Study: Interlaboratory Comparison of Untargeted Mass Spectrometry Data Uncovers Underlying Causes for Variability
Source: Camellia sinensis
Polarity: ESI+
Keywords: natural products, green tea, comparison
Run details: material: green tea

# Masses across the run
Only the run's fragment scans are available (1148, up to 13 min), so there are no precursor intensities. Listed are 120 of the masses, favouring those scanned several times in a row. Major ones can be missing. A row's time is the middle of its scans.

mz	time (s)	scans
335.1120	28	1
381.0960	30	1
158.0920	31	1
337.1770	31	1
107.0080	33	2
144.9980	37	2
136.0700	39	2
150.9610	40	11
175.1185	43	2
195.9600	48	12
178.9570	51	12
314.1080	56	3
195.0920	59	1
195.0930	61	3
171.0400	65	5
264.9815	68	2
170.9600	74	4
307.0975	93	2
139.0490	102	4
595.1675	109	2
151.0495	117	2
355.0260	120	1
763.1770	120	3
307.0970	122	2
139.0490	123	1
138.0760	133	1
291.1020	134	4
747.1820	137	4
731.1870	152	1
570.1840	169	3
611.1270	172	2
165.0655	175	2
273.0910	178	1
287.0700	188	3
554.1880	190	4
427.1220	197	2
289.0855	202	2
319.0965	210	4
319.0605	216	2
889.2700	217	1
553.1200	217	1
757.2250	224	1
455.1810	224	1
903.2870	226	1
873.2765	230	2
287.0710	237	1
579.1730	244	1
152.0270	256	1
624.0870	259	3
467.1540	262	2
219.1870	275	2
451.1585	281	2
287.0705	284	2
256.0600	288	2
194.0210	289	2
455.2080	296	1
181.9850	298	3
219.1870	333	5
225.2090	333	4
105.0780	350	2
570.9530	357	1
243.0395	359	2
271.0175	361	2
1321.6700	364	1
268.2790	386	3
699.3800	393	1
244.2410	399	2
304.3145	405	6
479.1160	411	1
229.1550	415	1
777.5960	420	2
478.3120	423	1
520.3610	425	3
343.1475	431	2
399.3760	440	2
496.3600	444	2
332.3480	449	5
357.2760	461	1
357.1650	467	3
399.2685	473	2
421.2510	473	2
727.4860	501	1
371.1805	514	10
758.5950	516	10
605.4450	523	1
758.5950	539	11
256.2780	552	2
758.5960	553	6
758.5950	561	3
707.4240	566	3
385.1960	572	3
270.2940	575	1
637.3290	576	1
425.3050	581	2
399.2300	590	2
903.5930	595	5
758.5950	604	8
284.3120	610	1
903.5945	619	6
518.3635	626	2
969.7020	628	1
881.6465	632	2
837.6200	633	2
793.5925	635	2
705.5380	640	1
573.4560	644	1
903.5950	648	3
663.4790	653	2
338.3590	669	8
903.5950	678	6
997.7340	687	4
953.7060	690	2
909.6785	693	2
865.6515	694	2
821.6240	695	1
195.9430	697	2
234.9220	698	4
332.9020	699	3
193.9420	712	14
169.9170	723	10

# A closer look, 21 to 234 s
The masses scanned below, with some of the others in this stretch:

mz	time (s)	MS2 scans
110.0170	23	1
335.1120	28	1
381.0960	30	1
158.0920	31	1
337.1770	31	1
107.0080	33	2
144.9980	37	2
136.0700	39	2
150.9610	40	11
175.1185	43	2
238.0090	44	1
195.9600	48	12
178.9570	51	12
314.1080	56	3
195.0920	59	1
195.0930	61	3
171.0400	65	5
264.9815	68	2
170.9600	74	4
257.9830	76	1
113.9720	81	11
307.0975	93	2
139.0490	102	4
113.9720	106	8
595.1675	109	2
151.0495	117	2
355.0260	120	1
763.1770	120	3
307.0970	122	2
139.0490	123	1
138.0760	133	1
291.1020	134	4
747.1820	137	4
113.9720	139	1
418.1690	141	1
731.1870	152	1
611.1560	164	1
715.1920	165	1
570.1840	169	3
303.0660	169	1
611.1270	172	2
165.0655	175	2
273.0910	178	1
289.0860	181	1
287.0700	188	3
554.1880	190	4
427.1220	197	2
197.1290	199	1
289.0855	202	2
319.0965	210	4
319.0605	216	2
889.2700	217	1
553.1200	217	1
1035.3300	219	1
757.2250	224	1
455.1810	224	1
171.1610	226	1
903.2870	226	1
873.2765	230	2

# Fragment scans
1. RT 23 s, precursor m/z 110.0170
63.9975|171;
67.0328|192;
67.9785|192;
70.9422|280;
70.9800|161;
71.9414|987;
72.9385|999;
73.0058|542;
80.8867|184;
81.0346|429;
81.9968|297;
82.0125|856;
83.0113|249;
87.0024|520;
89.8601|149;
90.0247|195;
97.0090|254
Reads as inorganic or metal-containing ion. A better scan would help confirm this.

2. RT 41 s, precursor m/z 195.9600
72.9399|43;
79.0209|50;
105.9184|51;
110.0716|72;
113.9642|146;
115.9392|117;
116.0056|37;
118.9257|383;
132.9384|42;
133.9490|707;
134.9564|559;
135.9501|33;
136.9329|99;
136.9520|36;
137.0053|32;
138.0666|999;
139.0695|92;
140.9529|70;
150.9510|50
Reads as inorganic or metal-containing ion.

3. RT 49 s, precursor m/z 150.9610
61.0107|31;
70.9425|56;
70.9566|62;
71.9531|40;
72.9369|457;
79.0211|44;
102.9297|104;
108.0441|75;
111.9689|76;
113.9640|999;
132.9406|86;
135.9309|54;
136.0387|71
Reads as inorganic or metal-containing ion.

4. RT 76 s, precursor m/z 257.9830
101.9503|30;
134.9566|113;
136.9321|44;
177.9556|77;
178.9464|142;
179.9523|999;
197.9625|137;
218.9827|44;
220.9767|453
Reads as inorganic or metal-containing ion.

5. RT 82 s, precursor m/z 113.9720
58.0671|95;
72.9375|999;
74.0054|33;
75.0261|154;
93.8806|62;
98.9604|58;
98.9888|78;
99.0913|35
Reads as inorganic or metal-containing ion.

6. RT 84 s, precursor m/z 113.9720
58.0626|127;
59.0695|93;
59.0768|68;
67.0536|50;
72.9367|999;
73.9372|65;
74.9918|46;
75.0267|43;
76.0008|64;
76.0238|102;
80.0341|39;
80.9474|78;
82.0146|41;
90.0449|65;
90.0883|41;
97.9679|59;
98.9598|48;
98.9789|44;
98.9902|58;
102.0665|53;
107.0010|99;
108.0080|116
Reads as inorganic or metal-containing ion. A better scan would help confirm this.

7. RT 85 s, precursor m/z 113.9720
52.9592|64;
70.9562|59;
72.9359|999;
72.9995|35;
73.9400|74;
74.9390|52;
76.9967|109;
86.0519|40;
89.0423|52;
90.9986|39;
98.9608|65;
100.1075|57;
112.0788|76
Reads as inorganic or metal-containing ion. A better scan would help confirm this.

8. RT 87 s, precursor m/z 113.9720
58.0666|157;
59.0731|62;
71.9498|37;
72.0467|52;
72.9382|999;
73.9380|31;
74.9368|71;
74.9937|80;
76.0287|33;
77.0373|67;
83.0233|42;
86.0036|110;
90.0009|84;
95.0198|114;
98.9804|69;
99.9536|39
Reads as inorganic or metal-containing ion. A better scan would help confirm this.

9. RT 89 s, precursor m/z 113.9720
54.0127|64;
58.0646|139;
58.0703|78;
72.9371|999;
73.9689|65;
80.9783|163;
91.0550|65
Reads as inorganic or metal-containing ion. A better scan would help confirm this.

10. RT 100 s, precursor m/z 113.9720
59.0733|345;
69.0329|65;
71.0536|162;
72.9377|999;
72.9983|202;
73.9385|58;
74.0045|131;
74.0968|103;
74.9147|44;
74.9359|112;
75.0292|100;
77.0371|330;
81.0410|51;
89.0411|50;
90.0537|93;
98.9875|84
Reads as inorganic or metal-containing ion. A better scan would help confirm this.

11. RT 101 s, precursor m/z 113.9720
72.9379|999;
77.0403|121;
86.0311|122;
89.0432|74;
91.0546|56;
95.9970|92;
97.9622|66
Reads as inorganic or metal-containing ion. A better scan would help confirm this.

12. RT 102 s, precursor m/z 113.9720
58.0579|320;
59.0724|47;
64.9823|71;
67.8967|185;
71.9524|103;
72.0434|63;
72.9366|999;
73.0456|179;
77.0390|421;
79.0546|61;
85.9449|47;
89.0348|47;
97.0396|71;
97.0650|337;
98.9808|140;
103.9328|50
Reads as inorganic or metal-containing ion. A better scan would help confirm this.

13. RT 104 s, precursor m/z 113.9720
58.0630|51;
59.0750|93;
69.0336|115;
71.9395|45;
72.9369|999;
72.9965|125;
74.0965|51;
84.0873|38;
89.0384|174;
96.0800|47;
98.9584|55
Reads as inorganic or metal-containing ion. A better scan would help confirm this.

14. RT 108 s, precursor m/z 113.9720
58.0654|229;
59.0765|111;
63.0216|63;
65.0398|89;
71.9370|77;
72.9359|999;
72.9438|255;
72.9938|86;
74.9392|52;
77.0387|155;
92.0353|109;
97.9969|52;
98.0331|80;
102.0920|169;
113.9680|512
Reads as inorganic or metal-containing ion. A better scan would help confirm this.

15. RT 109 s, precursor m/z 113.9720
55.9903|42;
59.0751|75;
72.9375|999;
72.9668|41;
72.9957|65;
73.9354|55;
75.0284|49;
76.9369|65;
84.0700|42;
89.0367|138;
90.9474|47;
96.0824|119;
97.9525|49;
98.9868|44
Reads as inorganic or metal-containing ion. A better scan would help confirm this.

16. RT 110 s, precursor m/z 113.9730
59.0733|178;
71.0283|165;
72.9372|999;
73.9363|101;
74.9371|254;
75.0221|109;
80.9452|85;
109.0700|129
Reads as inorganic or metal-containing ion.

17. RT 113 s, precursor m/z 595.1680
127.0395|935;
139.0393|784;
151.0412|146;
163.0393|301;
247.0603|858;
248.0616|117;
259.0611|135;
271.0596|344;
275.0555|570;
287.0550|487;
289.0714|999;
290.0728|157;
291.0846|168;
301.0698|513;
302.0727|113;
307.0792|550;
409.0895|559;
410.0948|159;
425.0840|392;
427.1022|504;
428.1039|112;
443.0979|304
Ion formula probably C27H31O15+. A better scan would help confirm this.
Fragment ions: m/z 127.0395 C6H7O3+ | m/z 139.0393 C7H7O3+ | m/z 163.0393 C9H7O3+ | m/z 247.0603 C13H11O5+ | m/z 259.0611 C14H11O5+ | m/z 271.0596 C15H11O5+ | m/z 275.0555 C14H11O6+ | m/z 287.0550 C15H11O6+ | m/z 289.0714 C15H13O6+ | m/z 291.0846 C15H15O6+ | m/z 301.0698 C16H13O6+ | m/z 307.0792 C15H15O7+ | m/z 427.1022 C22H19O9+ | m/z 443.0979 C22H19O10+

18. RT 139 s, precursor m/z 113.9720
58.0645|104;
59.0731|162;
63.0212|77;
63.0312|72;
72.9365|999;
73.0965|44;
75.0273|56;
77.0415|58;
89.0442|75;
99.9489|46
Reads as inorganic or metal-containing ion.

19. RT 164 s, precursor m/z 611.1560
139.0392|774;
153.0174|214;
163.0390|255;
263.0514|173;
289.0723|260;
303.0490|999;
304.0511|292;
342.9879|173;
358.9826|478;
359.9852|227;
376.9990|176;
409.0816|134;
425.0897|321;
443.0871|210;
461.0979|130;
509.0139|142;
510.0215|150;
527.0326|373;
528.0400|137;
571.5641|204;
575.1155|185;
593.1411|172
Ion formula probably C27H31O16+. A better scan would help confirm this.
Fragment ions: m/z 139.0392 C7H7O3+ | m/z 153.0174 C7H5O4+ | m/z 163.0390 C9H7O3+ | m/z 289.0723 C15H13O6+ | m/z 303.0490 C15H11O7+ | m/z 376.9990 C12H9O14+ | m/z 409.0816 C11H21O16+ | m/z 425.0897 C15H21O14+

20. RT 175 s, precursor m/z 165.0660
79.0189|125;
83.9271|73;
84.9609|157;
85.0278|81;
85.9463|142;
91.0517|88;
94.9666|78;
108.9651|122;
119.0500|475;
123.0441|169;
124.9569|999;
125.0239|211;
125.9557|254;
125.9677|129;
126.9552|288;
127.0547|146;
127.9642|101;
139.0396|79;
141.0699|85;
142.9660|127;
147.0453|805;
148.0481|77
Reads as inorganic or metal-containing ion. A better scan would help confirm this.

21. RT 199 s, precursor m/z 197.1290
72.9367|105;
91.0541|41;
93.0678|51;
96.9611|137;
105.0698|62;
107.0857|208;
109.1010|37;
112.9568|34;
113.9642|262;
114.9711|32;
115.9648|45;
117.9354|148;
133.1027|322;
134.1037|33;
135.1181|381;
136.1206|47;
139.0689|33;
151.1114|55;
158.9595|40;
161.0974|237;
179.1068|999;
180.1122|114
Ion formula probably C10H17N2O2+. Much of the strong signal is not assigned to this ion.

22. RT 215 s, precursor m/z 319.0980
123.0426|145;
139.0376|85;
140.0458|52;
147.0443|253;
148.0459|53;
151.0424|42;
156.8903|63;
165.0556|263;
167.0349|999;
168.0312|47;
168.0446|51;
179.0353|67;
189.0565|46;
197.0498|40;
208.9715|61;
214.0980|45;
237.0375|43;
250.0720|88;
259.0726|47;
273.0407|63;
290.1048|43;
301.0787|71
Ion formula probably C20H15O4+. A better scan would help confirm this.
Fragment ions: m/z 123.0426 C7H7O2+ | m/z 139.0376 C7H7O3+ | m/z 147.0443 C9H7O2+ | m/z 165.0556 C9H9O3+ | m/z 167.0349 C8H7O4+ | m/z 179.0353 C9H7O4+ | m/z 189.0565 C11H9O3+

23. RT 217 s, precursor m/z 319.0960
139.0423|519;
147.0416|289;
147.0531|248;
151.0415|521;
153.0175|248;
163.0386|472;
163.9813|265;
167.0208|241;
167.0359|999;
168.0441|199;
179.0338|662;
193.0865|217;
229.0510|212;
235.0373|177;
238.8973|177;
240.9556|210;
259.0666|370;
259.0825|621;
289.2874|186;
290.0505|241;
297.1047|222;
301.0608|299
Ion formula probably C20H15O4+. A better scan would help confirm this.

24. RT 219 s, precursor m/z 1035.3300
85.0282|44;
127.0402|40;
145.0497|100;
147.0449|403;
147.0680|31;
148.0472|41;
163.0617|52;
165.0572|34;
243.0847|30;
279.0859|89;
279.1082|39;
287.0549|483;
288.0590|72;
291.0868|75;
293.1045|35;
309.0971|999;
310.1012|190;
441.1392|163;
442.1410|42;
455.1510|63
Ion formula probably C48H59O25+.
Fragment ions: m/z 85.0282 C4H5O2+ | m/z 127.0402 C6H7O3+ | m/z 145.0497 C6H9O4+ | m/z 147.0449 C9H7O2+ | m/z 163.0617 C6H11O5+ | m/z 279.0859 C14H15O6+ | m/z 287.0549 C15H11O6+ | m/z 291.0868 C15H15O6+ | m/z 309.0971 C15H17O7+ | m/z 441.1392 C20H25O11+

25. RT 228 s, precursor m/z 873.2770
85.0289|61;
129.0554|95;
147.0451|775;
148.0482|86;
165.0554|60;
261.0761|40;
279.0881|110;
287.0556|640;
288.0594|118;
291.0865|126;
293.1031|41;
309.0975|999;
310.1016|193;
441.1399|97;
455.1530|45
Ion formula probably C42H49O20+. This ion alone may not settle the call.
Fragment ions: m/z 85.0289 C4H5O2+ | m/z 129.0554 C6H9O3+ | m/z 147.0451 C9H7O2+ | m/z 165.0554 C9H9O3+ | m/z 279.0881 C14H15O6+ | m/z 287.0556 C15H11O6+ | m/z 291.0865 C15H15O6+ | m/z 293.1031 C15H17O6+ | m/z 309.0975 C15H17O7+ | m/z 441.1399 C20H25O11+

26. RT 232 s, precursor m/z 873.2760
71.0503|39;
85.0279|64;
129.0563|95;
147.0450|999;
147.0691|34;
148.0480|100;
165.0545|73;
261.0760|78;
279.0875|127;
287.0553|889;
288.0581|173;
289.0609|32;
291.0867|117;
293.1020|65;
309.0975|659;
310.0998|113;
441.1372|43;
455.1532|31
Ion formula probably C42H49O20+. This ion alone may not settle the call.
Fragment ions: m/z 85.0279 C4H5O2+ | m/z 147.0450 C9H7O2+ | m/z 165.0545 C9H9O3+ | m/z 261.0760 C14H13O5+ | m/z 279.0875 C14H15O6+ | m/z 287.0553 C15H11O6+ | m/z 291.0867 C15H15O6+ | m/z 293.1020 C15H17O6+ | m/z 309.0975 C15H17O7+

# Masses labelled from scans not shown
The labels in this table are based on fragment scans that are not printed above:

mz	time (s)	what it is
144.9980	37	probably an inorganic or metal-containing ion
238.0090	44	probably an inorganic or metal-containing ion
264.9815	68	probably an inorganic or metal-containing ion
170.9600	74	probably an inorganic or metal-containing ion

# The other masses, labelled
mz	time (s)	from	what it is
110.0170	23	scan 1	probably an inorganic or metal-containing ion
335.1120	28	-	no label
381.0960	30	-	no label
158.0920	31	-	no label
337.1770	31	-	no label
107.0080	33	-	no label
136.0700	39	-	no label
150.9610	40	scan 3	probably an inorganic or metal-containing ion
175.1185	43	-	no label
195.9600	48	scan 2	probably an inorganic or metal-containing ion
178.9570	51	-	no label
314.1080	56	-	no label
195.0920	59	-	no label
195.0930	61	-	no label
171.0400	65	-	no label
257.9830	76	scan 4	probably an inorganic or metal-containing ion
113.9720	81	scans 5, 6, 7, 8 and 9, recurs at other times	probably an inorganic or metal-containing ion (perhaps background, or a peak's tail)
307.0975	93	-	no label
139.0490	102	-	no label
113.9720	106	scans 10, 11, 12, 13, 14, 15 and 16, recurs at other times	probably an inorganic or metal-containing ion (perhaps background, or a peak's tail)
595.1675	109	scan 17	tentatively C27H31O15+
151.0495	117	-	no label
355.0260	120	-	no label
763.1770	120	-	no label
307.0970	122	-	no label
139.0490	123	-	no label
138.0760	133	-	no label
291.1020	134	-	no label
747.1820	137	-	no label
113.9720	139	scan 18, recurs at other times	probably an inorganic or metal-containing ion (perhaps background, or a peak's tail)
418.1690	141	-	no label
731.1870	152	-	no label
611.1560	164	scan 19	tentatively C27H31O16+
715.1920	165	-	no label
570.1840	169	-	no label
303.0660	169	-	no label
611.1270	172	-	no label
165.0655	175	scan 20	probably an inorganic or metal-containing ion
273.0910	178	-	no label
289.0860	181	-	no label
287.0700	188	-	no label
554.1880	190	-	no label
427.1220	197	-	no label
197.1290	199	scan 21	tentatively C10H17N2O2+ (the spectrum may be mixed)
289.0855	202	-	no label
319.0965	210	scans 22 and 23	tentatively C20H15O4+
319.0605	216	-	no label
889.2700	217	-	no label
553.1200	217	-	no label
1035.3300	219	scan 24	tentatively C48H59O25+
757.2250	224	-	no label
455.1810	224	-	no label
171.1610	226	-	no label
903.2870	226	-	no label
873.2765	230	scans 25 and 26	tentatively C42H49O20+